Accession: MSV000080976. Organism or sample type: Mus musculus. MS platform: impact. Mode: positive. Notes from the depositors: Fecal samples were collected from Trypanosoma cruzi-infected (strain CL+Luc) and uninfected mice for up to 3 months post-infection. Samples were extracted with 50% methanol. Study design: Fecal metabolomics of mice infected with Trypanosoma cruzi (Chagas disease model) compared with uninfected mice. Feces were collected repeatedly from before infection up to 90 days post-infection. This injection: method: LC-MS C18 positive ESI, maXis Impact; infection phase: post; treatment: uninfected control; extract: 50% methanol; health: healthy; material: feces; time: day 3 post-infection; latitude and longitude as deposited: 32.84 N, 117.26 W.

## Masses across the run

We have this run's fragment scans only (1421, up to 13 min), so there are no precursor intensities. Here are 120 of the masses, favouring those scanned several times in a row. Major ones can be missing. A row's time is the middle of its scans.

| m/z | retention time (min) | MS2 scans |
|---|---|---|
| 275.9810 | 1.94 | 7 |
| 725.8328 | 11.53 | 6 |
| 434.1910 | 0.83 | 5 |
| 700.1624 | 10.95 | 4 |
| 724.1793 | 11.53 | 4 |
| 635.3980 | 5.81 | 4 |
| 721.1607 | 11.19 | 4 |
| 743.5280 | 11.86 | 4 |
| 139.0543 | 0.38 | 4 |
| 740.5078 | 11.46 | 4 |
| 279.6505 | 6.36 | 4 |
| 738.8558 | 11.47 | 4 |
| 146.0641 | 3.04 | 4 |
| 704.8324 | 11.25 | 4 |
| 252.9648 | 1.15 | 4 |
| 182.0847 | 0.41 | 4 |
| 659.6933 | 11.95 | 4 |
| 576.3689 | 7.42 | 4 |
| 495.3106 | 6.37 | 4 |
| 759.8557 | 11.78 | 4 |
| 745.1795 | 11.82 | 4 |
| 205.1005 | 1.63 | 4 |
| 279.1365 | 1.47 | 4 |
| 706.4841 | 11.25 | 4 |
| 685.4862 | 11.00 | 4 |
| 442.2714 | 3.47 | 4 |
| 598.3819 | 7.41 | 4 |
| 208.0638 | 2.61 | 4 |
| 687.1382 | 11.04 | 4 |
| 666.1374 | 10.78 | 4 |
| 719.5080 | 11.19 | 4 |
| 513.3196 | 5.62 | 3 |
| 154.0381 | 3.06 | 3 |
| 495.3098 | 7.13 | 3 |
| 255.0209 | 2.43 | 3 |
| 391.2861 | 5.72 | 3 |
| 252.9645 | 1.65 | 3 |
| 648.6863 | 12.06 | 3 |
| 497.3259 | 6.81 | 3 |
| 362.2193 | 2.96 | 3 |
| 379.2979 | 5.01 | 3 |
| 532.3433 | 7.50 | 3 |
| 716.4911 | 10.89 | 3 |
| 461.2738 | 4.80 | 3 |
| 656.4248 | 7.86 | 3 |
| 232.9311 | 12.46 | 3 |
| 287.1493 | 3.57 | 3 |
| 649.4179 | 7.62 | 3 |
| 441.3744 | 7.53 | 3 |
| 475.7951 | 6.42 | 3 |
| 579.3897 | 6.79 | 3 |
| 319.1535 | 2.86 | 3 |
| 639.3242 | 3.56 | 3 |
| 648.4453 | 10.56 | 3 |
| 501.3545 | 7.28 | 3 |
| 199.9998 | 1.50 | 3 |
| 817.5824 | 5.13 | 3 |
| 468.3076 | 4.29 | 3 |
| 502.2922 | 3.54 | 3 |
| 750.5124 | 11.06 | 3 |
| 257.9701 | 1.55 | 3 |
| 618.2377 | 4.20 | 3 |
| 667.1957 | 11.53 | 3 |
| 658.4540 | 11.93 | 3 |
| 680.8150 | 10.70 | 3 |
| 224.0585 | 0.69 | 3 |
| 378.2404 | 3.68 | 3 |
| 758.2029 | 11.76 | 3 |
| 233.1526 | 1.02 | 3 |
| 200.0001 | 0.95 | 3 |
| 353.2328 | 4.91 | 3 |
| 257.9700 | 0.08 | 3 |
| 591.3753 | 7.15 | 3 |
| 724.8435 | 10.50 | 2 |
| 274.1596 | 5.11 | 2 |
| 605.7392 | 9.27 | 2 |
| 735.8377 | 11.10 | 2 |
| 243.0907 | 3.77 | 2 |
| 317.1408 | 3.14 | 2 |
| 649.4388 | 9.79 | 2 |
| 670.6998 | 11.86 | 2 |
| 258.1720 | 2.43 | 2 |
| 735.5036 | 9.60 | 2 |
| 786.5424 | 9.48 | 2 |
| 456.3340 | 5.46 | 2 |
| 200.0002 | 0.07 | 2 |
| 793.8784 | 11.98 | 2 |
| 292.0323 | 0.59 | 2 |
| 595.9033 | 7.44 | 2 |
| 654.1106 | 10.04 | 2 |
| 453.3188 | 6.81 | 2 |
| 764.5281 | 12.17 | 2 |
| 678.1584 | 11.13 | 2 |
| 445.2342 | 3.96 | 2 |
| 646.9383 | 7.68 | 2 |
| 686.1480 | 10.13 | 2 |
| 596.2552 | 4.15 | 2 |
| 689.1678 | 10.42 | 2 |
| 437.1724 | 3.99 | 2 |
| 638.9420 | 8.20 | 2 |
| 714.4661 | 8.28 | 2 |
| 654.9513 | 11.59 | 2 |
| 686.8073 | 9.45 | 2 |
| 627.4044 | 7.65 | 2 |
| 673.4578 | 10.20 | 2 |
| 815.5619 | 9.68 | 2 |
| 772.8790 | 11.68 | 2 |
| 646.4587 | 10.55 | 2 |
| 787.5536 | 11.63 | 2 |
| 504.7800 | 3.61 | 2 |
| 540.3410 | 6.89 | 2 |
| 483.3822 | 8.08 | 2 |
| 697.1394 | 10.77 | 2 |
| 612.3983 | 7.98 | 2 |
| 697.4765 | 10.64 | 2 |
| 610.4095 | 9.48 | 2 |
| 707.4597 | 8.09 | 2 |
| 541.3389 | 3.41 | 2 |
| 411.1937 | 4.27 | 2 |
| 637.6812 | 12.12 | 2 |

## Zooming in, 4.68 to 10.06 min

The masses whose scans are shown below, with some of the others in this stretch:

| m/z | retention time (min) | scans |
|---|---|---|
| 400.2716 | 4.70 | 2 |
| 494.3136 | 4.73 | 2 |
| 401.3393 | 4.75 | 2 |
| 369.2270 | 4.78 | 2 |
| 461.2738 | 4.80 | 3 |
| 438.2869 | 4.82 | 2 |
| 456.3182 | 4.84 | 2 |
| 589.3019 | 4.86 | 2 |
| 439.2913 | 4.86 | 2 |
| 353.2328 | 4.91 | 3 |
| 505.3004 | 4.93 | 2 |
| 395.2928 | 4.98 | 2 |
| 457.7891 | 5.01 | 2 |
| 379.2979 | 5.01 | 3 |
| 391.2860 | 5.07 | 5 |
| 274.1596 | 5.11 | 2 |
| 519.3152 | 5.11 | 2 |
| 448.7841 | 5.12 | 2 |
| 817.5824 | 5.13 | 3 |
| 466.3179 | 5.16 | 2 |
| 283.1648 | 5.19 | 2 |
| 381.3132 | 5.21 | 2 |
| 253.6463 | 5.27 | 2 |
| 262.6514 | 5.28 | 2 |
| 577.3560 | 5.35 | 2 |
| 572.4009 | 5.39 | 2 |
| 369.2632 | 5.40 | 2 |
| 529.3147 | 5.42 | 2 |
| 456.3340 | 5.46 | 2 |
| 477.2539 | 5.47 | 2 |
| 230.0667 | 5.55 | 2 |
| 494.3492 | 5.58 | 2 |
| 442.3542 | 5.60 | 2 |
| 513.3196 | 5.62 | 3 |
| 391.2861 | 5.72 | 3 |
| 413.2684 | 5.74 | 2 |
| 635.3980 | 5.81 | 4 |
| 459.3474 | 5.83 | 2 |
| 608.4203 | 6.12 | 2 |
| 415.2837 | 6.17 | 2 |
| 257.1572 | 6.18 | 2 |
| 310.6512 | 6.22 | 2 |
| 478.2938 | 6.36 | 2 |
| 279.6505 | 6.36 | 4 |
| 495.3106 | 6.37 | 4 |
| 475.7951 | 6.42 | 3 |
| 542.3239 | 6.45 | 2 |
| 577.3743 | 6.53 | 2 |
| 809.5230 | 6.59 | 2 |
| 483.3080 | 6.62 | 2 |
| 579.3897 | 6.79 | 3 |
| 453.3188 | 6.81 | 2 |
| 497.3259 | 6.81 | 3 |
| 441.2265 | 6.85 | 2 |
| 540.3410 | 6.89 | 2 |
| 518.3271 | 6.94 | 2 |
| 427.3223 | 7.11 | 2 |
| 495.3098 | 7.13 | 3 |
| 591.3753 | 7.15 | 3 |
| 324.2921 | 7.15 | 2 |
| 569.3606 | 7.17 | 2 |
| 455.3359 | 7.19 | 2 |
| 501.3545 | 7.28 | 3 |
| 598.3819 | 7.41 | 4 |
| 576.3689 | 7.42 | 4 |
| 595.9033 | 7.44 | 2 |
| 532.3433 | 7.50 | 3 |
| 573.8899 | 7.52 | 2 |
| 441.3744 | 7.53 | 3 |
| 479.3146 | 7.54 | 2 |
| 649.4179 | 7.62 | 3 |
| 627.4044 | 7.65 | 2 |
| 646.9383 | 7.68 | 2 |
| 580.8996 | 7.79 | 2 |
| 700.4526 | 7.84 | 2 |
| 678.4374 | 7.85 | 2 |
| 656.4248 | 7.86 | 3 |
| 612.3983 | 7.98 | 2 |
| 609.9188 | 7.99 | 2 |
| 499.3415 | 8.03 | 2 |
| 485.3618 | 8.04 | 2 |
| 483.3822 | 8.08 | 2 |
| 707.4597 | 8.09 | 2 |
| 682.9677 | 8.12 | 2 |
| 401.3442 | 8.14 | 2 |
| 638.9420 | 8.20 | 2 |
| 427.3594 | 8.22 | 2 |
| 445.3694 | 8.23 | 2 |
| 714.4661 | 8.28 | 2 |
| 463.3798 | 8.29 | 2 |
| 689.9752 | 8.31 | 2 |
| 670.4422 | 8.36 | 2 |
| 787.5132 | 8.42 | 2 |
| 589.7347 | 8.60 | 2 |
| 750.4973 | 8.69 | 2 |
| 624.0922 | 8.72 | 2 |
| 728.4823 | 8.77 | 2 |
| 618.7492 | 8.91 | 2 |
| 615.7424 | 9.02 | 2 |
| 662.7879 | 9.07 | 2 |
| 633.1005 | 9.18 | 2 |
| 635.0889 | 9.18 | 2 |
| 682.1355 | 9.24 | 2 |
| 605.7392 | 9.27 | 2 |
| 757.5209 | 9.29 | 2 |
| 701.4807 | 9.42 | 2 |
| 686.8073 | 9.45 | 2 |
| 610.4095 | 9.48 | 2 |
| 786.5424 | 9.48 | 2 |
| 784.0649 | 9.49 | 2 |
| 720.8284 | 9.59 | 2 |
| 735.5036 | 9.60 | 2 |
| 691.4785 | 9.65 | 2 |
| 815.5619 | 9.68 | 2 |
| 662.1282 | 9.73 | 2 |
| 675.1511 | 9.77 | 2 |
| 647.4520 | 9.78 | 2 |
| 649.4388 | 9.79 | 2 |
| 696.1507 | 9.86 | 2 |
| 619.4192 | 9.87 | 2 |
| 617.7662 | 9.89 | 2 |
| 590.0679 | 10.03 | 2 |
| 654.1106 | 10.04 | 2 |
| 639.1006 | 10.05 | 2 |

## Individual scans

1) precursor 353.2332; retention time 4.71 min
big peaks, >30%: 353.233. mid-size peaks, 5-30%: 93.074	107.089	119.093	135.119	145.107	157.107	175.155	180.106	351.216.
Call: Best ion formula, uncertain: C20H33O5+.

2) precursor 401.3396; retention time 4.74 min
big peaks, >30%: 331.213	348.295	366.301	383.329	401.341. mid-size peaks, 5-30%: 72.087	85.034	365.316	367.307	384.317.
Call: Likely formula C22H44N2O4 ([M+H]+, ion C22H45N2O4+).

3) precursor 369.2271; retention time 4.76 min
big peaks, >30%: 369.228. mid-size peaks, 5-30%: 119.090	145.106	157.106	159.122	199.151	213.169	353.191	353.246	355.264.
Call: The ion is C18H34NaO6+. Another ion of the same compound would help confirm this.

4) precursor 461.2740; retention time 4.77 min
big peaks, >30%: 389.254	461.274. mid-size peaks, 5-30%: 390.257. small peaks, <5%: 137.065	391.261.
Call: Likely formula C21H42O9 ([M+Na]+, ion C21H42NaO9+).
Chance of each structure for C21H42O9 [M+Na]+: CC(O)COC(C)COC(C)COC(C)COC(C)COC(C)COCCC(=O)O (0.24); CC(O)COC(C)COC(C)COC(C)COC(C)COC(C)COC(C)C(=O)O (in silico) (0.11); none of these (0.65)

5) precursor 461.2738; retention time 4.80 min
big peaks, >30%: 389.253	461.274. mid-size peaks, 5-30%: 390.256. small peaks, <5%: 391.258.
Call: Likely formula C21H42O9 ([M+Na]+, ion C21H42NaO9+).
Chance of each structure for C21H42O9 [M+Na]+: CC(O)COC(C)COC(C)COC(C)COC(C)COC(C)COCCC(=O)O (0.24); CC(O)COC(C)COC(C)COC(C)COC(C)COC(C)COC(C)C(=O)O (in silico) (0.11); none of these (0.65)

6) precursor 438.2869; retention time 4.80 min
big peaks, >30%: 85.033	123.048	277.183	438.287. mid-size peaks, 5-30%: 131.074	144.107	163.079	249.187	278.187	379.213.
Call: Best ion formula, uncertain: C24H40NO6+. This scan alone may not settle the call.

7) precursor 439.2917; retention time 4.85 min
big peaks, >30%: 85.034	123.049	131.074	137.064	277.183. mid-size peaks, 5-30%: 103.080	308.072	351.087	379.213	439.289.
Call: Comes out with scan 4, and together they fit one molecule, C21H42O9, as [M+Na]+ there and [M+H]+ here. The ion is then C21H43O9+.

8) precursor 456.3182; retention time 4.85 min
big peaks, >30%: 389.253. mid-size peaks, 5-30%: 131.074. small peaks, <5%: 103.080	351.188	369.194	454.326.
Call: Elutes with scan 4, and together they fit one molecule, C21H42O9, as [M+Na]+ there and [M+NH4]+ here. That would make the ion C21H46NO9+.

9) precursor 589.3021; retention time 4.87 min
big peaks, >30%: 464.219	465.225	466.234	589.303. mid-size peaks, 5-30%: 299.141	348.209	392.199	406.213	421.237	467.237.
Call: Likely formula C33H40N4O6 ([M+H]+, ion C33H41N4O6+).
Chance of each structure for C33H40N4O6 [M+H]+: CC=C1C(=CC2=NC(=Cc3[nH]c(CC4NC(=O)C(CC)=C4C)c(C)c3CCC(=O)O)C(CCC(=O)O)=C2C)NC(=O)C1C (in silico) (0.13); none of these (0.87)
Peaks: 299.141 C17H19N2O3+; 348.209 C22H26N3O+; 406.213 C24H28N3O3+; 464.219 C26H30N3O5+; 466.234 C26H32N3O5+; 589.303 C33H41N4O6+ precursor

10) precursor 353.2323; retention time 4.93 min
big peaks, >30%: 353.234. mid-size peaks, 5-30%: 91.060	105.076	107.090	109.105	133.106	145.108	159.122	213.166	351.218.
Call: Best ion formula, uncertain: C20H33O5+.

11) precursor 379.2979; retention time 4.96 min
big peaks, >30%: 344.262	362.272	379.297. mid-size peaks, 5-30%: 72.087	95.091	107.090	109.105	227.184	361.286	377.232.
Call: Best ion formula, uncertain: C22H39N2O3+.

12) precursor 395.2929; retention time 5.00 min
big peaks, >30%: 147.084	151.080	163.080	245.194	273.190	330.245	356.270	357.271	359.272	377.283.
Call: Best ion formula, uncertain: C22H39N2O4+. This scan alone may not settle the call. Much of the strong signal is not assigned to this ion.

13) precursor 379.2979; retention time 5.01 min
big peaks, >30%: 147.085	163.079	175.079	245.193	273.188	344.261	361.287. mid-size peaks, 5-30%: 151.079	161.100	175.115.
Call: Best ion formula, uncertain: C22H39N2O3+. This scan alone may not settle the call.

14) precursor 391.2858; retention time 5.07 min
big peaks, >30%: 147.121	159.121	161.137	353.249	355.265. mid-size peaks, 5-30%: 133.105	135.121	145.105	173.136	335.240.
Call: The ion is C24H39O4+. This scan alone may not settle the call. Much of the strong signal is not assigned to this ion.

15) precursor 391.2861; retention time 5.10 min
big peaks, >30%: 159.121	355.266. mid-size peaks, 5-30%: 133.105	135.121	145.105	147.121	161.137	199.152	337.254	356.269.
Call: The ion is C24H39O4+. This scan alone may not settle the call. Much of the strong signal is not assigned to this ion.

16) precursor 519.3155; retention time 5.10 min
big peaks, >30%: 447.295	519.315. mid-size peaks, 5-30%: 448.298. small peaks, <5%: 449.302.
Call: Likely formula C24H48O10 ([M+Na]+, ion C24H48NaO10+). This scan alone may not settle the call.
Chance of each structure for C24H48O10 [M+Na]+: CC(O)COC(C)COC(C)COC(C)COC(C)COC(C)COC(C)COCCC(=O)O (0.16); CC(O)COC(C)COC(C)COC(C)COC(C)COC(C)COC(C)COC(C)C(=O)O (in silico) (0.03); none of these (0.81)

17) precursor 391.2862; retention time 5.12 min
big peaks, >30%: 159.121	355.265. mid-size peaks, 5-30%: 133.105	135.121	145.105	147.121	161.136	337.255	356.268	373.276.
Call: The ion is C24H39O4+. This scan alone may not settle the call. Much of the strong signal is not assigned to this ion.

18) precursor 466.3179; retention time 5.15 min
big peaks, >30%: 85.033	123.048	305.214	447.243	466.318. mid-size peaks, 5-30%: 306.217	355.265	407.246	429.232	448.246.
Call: The ion is C26H44NO6+.

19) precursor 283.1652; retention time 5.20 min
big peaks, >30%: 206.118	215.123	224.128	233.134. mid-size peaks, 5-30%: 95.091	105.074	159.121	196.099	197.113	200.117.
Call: Best ion formula, uncertain: C14H23N2O4+. Another ion of the same compound would help confirm this. Much of the strong signal is not assigned to this ion.

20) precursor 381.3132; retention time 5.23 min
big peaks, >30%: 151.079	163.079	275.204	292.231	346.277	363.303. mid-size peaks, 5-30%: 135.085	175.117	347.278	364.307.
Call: Best ion formula, uncertain: C22H41N2O3+. This scan alone may not settle the call. Much of the strong signal is not assigned to this ion.

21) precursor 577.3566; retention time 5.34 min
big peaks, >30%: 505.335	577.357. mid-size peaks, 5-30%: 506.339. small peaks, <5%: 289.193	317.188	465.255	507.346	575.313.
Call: Best ion formula, uncertain: C40H46N2Na+. Another ion of the same compound would help confirm this.

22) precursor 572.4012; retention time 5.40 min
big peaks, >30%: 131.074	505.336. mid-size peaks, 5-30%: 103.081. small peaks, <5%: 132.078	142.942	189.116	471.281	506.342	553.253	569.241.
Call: Best ion formula, uncertain: C27H58NO11+. This scan alone may not settle the call.
Peaks: 505.336 C26H49O9+

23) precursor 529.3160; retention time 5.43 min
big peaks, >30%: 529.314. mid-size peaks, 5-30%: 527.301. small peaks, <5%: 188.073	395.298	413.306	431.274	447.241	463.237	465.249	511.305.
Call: Best ion formula, uncertain: C29H46NaO7+. This scan alone may not settle the call.

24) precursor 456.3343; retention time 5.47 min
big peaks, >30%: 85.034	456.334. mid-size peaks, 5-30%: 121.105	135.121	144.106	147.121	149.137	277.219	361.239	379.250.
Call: Best ion formula, uncertain: C25H46NO6+.

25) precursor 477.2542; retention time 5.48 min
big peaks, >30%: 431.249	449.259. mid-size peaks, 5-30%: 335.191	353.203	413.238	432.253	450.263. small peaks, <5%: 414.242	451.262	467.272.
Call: Losses from the precursor: CO to 449.259, CH2O2 to 431.249, CH2O2 + H2O to 413.238. Candidate ion formulas, none certain: C23H41O8S+ 0.09. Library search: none.

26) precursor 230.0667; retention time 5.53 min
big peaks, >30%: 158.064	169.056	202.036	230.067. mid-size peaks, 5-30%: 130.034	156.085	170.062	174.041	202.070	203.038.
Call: Best ion formula, uncertain: C13H12NOS+. This scan alone may not settle the call.

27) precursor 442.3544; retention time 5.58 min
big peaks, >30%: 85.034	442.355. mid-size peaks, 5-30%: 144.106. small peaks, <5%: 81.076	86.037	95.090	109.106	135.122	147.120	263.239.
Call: Best ion formula, uncertain: C25H48NO5+.

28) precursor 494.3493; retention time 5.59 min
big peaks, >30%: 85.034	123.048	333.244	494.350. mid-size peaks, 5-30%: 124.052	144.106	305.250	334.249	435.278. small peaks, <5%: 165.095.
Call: Best ion formula, uncertain: C28H48NO6+. This scan alone may not settle the call.

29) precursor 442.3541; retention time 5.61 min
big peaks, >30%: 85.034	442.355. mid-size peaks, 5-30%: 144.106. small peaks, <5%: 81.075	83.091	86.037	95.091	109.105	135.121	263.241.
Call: Best ion formula, uncertain: C25H48NO5+.

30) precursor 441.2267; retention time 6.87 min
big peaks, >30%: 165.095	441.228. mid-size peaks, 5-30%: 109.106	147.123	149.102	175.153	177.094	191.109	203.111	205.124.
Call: Best ion formula, uncertain: C24H34NaO6+. This scan alone may not settle the call.

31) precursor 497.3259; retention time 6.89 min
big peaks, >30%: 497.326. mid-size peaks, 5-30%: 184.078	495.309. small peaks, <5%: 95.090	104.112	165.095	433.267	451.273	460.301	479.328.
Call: Best ion formula, uncertain: C29H46NaO5+. This scan alone may not settle the call.

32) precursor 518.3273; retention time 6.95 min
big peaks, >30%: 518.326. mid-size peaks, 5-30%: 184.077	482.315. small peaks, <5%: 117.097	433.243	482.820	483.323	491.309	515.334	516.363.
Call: Tentatively the lipid LPC 18:3 (C26H48NO7P, [M+H]+).

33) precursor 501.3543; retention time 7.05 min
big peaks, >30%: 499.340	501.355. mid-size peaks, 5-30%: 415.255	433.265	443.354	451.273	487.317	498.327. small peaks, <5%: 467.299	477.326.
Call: Best ion formula, uncertain: C29H50NaO5+.

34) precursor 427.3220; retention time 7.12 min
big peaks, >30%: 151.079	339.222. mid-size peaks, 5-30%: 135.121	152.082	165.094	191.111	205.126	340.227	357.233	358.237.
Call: Likely formula C28H42O3 ([M+H]+, ion C28H43O3+). Much of the strong signal is not assigned to this ion.

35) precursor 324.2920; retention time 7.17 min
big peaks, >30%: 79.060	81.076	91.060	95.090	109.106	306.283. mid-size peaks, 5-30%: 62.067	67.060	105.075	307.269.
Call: Best ion formula, uncertain: C20H38NO2+. This scan alone may not settle the call. Much of the strong signal is not assigned to this ion.

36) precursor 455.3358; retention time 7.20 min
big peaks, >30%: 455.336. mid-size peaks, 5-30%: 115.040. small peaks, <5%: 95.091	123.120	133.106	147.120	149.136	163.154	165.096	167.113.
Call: Best ion formula, uncertain: C24H48NaO6+. This scan alone may not settle the call.

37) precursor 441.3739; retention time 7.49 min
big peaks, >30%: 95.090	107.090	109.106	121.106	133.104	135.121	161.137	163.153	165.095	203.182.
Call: The ion is C30H49O2+. This scan alone may not settle the call. Much of the strong signal is not assigned to this ion.

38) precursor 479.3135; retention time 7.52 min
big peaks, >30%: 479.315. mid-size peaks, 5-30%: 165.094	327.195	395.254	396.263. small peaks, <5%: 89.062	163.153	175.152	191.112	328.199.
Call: Likely formula C29H44O4 ([M+Na]+, ion C29H44NaO4+).
Chance of each structure for C29H44O4 [M+Na]+: CC(C)=CC(O)C(O)C(C)=CCCC(C)=CCCC1(C)CCc2c(C)c(O)c(C)c(C)c2O1 (in silico) (0.08); CC(=CCCC(C)=CCCC1(C)CCc2c(C)c(O)c(C)c(C)c2O1)CCC=C(CO)CO (0.04); none of these (0.88)
Peaks: 165.094 C10H13O2+; 395.254 C24H36NaO3+ loss of C5H8O; 479.315 C29H44NaO4+ precursor

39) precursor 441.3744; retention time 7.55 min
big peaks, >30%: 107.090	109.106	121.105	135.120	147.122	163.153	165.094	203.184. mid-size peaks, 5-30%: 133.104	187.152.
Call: Best ion formula, uncertain: C30H49O2+. Much of the strong signal is not assigned to this ion.

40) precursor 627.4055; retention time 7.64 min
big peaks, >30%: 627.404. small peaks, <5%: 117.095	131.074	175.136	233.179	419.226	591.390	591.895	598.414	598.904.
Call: Losses from the precursor: 2 H2O to 591.390. No formula scored well. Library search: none.

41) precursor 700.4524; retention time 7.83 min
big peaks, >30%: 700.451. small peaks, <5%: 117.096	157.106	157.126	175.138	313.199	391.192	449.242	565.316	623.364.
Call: No formula scored well. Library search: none.

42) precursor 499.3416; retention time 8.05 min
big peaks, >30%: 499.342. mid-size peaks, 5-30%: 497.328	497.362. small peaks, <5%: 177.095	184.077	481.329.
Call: Likely formula C29H48O5 ([M+Na]+, ion C29H48NaO5+).

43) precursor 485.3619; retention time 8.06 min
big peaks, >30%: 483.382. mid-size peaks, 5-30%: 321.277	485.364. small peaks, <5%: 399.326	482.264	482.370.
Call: The ion is C29H50NaO4+. Another ion of the same compound would help confirm this. Much of the strong signal is not assigned to this ion.

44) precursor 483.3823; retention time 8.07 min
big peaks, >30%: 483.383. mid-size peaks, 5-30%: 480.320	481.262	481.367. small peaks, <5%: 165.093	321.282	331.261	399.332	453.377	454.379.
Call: Best ion formula, uncertain: C30H52NaO3+. This scan alone may not settle the call.

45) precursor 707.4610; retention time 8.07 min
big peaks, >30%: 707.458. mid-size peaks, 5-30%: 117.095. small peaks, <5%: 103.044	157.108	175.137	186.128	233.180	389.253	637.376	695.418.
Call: Best ion formula, uncertain: C34H68NaO13+. This scan alone may not settle the call.

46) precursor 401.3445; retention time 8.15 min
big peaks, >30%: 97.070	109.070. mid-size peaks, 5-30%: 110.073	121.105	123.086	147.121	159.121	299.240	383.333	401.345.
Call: Likely formula C27H44O2 ([M+H]+, ion C27H45O2+). Much of the strong signal is not assigned to this ion.

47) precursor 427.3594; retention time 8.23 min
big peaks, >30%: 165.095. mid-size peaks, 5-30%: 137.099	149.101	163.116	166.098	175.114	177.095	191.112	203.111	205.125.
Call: Best ion formula, uncertain: C29H47O2+. This scan alone may not settle the call. Much of the strong signal is not assigned to this ion.

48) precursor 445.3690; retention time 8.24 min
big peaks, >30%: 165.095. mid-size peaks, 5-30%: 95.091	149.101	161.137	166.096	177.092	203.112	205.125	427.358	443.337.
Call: Best ion formula, uncertain: C29H49O3+. This scan alone may not settle the call. Much of the strong signal is not assigned to this ion.

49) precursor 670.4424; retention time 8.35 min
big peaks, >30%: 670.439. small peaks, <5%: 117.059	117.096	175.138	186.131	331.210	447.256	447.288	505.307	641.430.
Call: No formula scored well. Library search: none.

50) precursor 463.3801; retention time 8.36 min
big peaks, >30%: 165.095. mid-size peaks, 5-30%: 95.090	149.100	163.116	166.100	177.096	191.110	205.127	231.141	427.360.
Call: Best ion formula, uncertain: C29H51O4+. Another ion of the same compound would help confirm this. Much of the strong signal is not assigned to this ion.

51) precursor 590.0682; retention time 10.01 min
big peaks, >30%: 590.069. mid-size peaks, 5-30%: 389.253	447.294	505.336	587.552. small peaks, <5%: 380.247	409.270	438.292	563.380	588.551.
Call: Reads as inorganic or metal-containing ion. This scan alone may not settle the call.

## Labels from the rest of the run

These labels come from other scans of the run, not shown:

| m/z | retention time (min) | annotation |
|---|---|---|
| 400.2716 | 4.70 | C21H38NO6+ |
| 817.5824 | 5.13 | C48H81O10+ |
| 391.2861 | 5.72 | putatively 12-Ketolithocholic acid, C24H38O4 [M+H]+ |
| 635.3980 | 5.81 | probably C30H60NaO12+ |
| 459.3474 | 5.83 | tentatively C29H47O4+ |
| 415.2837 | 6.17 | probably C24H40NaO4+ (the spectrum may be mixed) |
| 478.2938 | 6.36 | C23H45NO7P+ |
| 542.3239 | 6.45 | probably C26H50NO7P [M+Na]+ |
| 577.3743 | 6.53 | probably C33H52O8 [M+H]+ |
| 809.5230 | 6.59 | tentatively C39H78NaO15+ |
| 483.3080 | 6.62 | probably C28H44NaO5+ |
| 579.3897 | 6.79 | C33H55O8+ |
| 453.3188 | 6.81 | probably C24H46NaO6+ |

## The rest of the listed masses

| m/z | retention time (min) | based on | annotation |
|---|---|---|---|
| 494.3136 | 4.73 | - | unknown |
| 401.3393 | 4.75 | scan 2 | probably C22H44N2O4 [M+H]+ |
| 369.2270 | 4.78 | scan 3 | probably C18H34NaO6+ |
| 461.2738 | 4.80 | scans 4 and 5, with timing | probably [M+Na]+ of the molecule that gives 456.3182 (C21H42O9) |
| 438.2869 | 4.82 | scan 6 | tentatively C24H40NO6+ |
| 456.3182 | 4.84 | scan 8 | probably C21H42O9 [M+NH4]+ |
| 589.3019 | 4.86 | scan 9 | probably C33H40N4O6 [M+H]+ |
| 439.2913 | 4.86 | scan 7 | tentatively C21H43O9+ (the spectrum may be mixed) |
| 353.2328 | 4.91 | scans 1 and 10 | tentatively C20H33O5+ |
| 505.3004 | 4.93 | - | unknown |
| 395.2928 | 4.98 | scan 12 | tentatively C22H39N2O4+ (the spectrum may be mixed) |
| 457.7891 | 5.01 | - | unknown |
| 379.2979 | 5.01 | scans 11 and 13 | tentatively C22H39N2O3+ |
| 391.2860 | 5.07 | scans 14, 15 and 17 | probably C24H39O4+ (the spectrum may be mixed) |
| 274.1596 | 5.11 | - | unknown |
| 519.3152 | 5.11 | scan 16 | probably C24H48O10 [M+Na]+ |
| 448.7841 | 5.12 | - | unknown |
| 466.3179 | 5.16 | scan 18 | probably C26H44NO6+ |
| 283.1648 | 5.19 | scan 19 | tentatively C14H23N2O4+ (the spectrum may be mixed) |
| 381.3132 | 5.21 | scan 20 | tentatively C22H41N2O3+ (the spectrum may be mixed) |
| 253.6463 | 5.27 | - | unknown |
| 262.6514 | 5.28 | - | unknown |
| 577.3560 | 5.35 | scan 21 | tentatively C40H46N2Na+ |
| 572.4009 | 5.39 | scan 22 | tentatively C27H58NO11+ |
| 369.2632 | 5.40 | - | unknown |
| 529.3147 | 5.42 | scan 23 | tentatively C29H46NaO7+ |
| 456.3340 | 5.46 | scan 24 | tentatively C25H46NO6+ |
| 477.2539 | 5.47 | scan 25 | unknown |
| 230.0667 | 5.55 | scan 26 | tentatively C13H12NOS+ |
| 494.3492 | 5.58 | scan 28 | tentatively C28H48NO6+ |
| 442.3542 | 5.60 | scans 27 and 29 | tentatively C25H48NO5+ |
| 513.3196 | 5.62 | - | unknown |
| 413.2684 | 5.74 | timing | probably [M+Na]+ of the molecule that gives 391.2861 (putatively 12-Ketolithocholic acid) |
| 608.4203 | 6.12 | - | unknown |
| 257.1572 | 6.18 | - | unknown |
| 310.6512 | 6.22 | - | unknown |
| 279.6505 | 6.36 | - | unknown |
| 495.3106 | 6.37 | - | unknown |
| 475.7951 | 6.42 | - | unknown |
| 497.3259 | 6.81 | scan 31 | tentatively C29H46NaO5+ |
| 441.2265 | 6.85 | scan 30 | tentatively C24H34NaO6+ |
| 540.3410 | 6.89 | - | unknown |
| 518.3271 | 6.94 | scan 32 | tentatively LPC 18:3, C26H48NO7P [M+H]+ |
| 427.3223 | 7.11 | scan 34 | probably C28H42O3 [M+H]+ (the spectrum may be mixed) |
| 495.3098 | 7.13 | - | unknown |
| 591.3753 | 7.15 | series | probably a PEG-type polymer or detergent, in a series with steps of C2H4O |
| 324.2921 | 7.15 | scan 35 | tentatively C20H38NO2+ (the spectrum may be mixed) |
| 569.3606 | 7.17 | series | probably a PEG-type polymer or detergent, in a series with steps of C2H4O |
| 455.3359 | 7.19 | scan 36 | tentatively C24H48NaO6+ |
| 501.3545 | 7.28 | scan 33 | tentatively C29H50NaO5+ |
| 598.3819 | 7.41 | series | probably a PEG-type polymer or detergent, in a series with steps of C2H4O |
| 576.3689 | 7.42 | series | probably a PEG-type polymer or detergent, in a series with steps of C2H4O |
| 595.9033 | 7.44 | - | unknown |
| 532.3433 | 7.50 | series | probably a PEG-type polymer or detergent, in a series with steps of C2H4O |
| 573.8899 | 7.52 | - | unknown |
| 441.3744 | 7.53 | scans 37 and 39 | probably C30H49O2+ (the spectrum may be mixed) |
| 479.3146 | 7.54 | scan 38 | probably C29H44O4 [M+Na]+ |
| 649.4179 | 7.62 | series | probably a PEG-type polymer or detergent, in a series with steps of C2H4O |
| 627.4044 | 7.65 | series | probably a PEG-type polymer or detergent, in a series with steps of C2H4O |
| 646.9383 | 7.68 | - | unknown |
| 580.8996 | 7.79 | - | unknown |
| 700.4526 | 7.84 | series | probably a PEG-type polymer or detergent, in a series with steps of C2H4O |
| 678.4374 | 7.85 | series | probably a PEG-type polymer or detergent, in a series with steps of C2H4O |
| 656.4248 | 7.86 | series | probably a PEG-type polymer or detergent, in a series with steps of C2H4O |
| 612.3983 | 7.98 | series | probably a PEG-type polymer or detergent, in a series with steps of C2H4O |
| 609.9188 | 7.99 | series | probably a PEG-type polymer or detergent, in a series with steps of C2H4O |
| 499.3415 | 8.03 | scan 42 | probably C29H48O5 [M+Na]+ |
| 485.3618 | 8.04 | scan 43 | probably C29H50NaO4+ (the spectrum may be mixed) |
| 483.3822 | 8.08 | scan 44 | tentatively C30H52NaO3+ |
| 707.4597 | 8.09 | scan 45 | tentatively C34H68NaO13+, in a PEG-type series, so probably a contaminant |
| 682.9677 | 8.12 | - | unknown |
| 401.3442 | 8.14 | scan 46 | probably C27H44O2 [M+H]+ (the spectrum may be mixed) |
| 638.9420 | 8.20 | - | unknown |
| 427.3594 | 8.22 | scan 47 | tentatively C29H47O2+ (the spectrum may be mixed) |
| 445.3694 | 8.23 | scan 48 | tentatively C29H49O3+ (the spectrum may be mixed) |
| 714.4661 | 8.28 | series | probably a PEG-type polymer or detergent, in a series with steps of C2H4O |
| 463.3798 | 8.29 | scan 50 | tentatively C29H51O4+ (the spectrum may be mixed) |
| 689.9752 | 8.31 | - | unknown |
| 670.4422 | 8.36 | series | probably a PEG-type polymer or detergent, in a series with steps of C2H4O |
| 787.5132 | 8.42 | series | probably a PEG-type polymer or detergent, in a series with steps of C2H4O |
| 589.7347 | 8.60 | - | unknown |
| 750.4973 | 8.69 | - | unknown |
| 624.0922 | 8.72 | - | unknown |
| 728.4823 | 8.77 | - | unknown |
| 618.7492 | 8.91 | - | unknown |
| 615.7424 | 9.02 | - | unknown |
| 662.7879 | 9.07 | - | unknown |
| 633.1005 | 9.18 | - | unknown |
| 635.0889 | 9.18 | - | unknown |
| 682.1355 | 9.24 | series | probably a PEG-type polymer or detergent, in a series with steps of C2H4O |
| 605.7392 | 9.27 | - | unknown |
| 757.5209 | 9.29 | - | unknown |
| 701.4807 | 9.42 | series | probably a PEG-type polymer or detergent, in a series with steps of C2H4O |
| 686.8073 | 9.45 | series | probably a PEG-type polymer or detergent, in a series with steps of C2H4O |
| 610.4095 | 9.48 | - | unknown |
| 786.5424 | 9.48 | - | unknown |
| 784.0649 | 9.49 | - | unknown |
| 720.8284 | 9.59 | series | probably a PEG-type polymer or detergent, in a series with steps of C2H4O |
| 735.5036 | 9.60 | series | probably a PEG-type polymer or detergent, in a series with steps of C2H4O |
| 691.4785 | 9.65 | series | probably a PEG-type polymer or detergent, in a series with steps of C2H4O |
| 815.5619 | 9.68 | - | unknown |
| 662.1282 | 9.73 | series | probably a PEG-type polymer or detergent, in a series with steps of C2H4O |
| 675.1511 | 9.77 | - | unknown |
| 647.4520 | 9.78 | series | probably a PEG-type polymer or detergent, in a series with steps of C2H4O |
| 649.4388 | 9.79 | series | probably a PEG-type polymer or detergent, in a series with steps of C2H4O |
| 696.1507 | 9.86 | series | probably a PEG-type polymer or detergent, in a series with steps of C2H4O |
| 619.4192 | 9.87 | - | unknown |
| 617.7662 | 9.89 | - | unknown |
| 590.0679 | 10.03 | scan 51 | probably an inorganic or metal-containing ion |
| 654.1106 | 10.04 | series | probably a PEG-type polymer or detergent, in a series with steps of C2H4O |
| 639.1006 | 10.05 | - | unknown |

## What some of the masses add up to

- At 4.84 min, 2 masses probably come from one molecule, C21H42O9: 456.3182 [M+NH4]+ and 461.2738 [M+Na]+.
- At 5.72 min, 2 masses probably come from one molecule, putatively 12-Ketolithocholic acid (C24H38O4): 391.2861 [M+H]+ and 413.2684 [M+Na]+.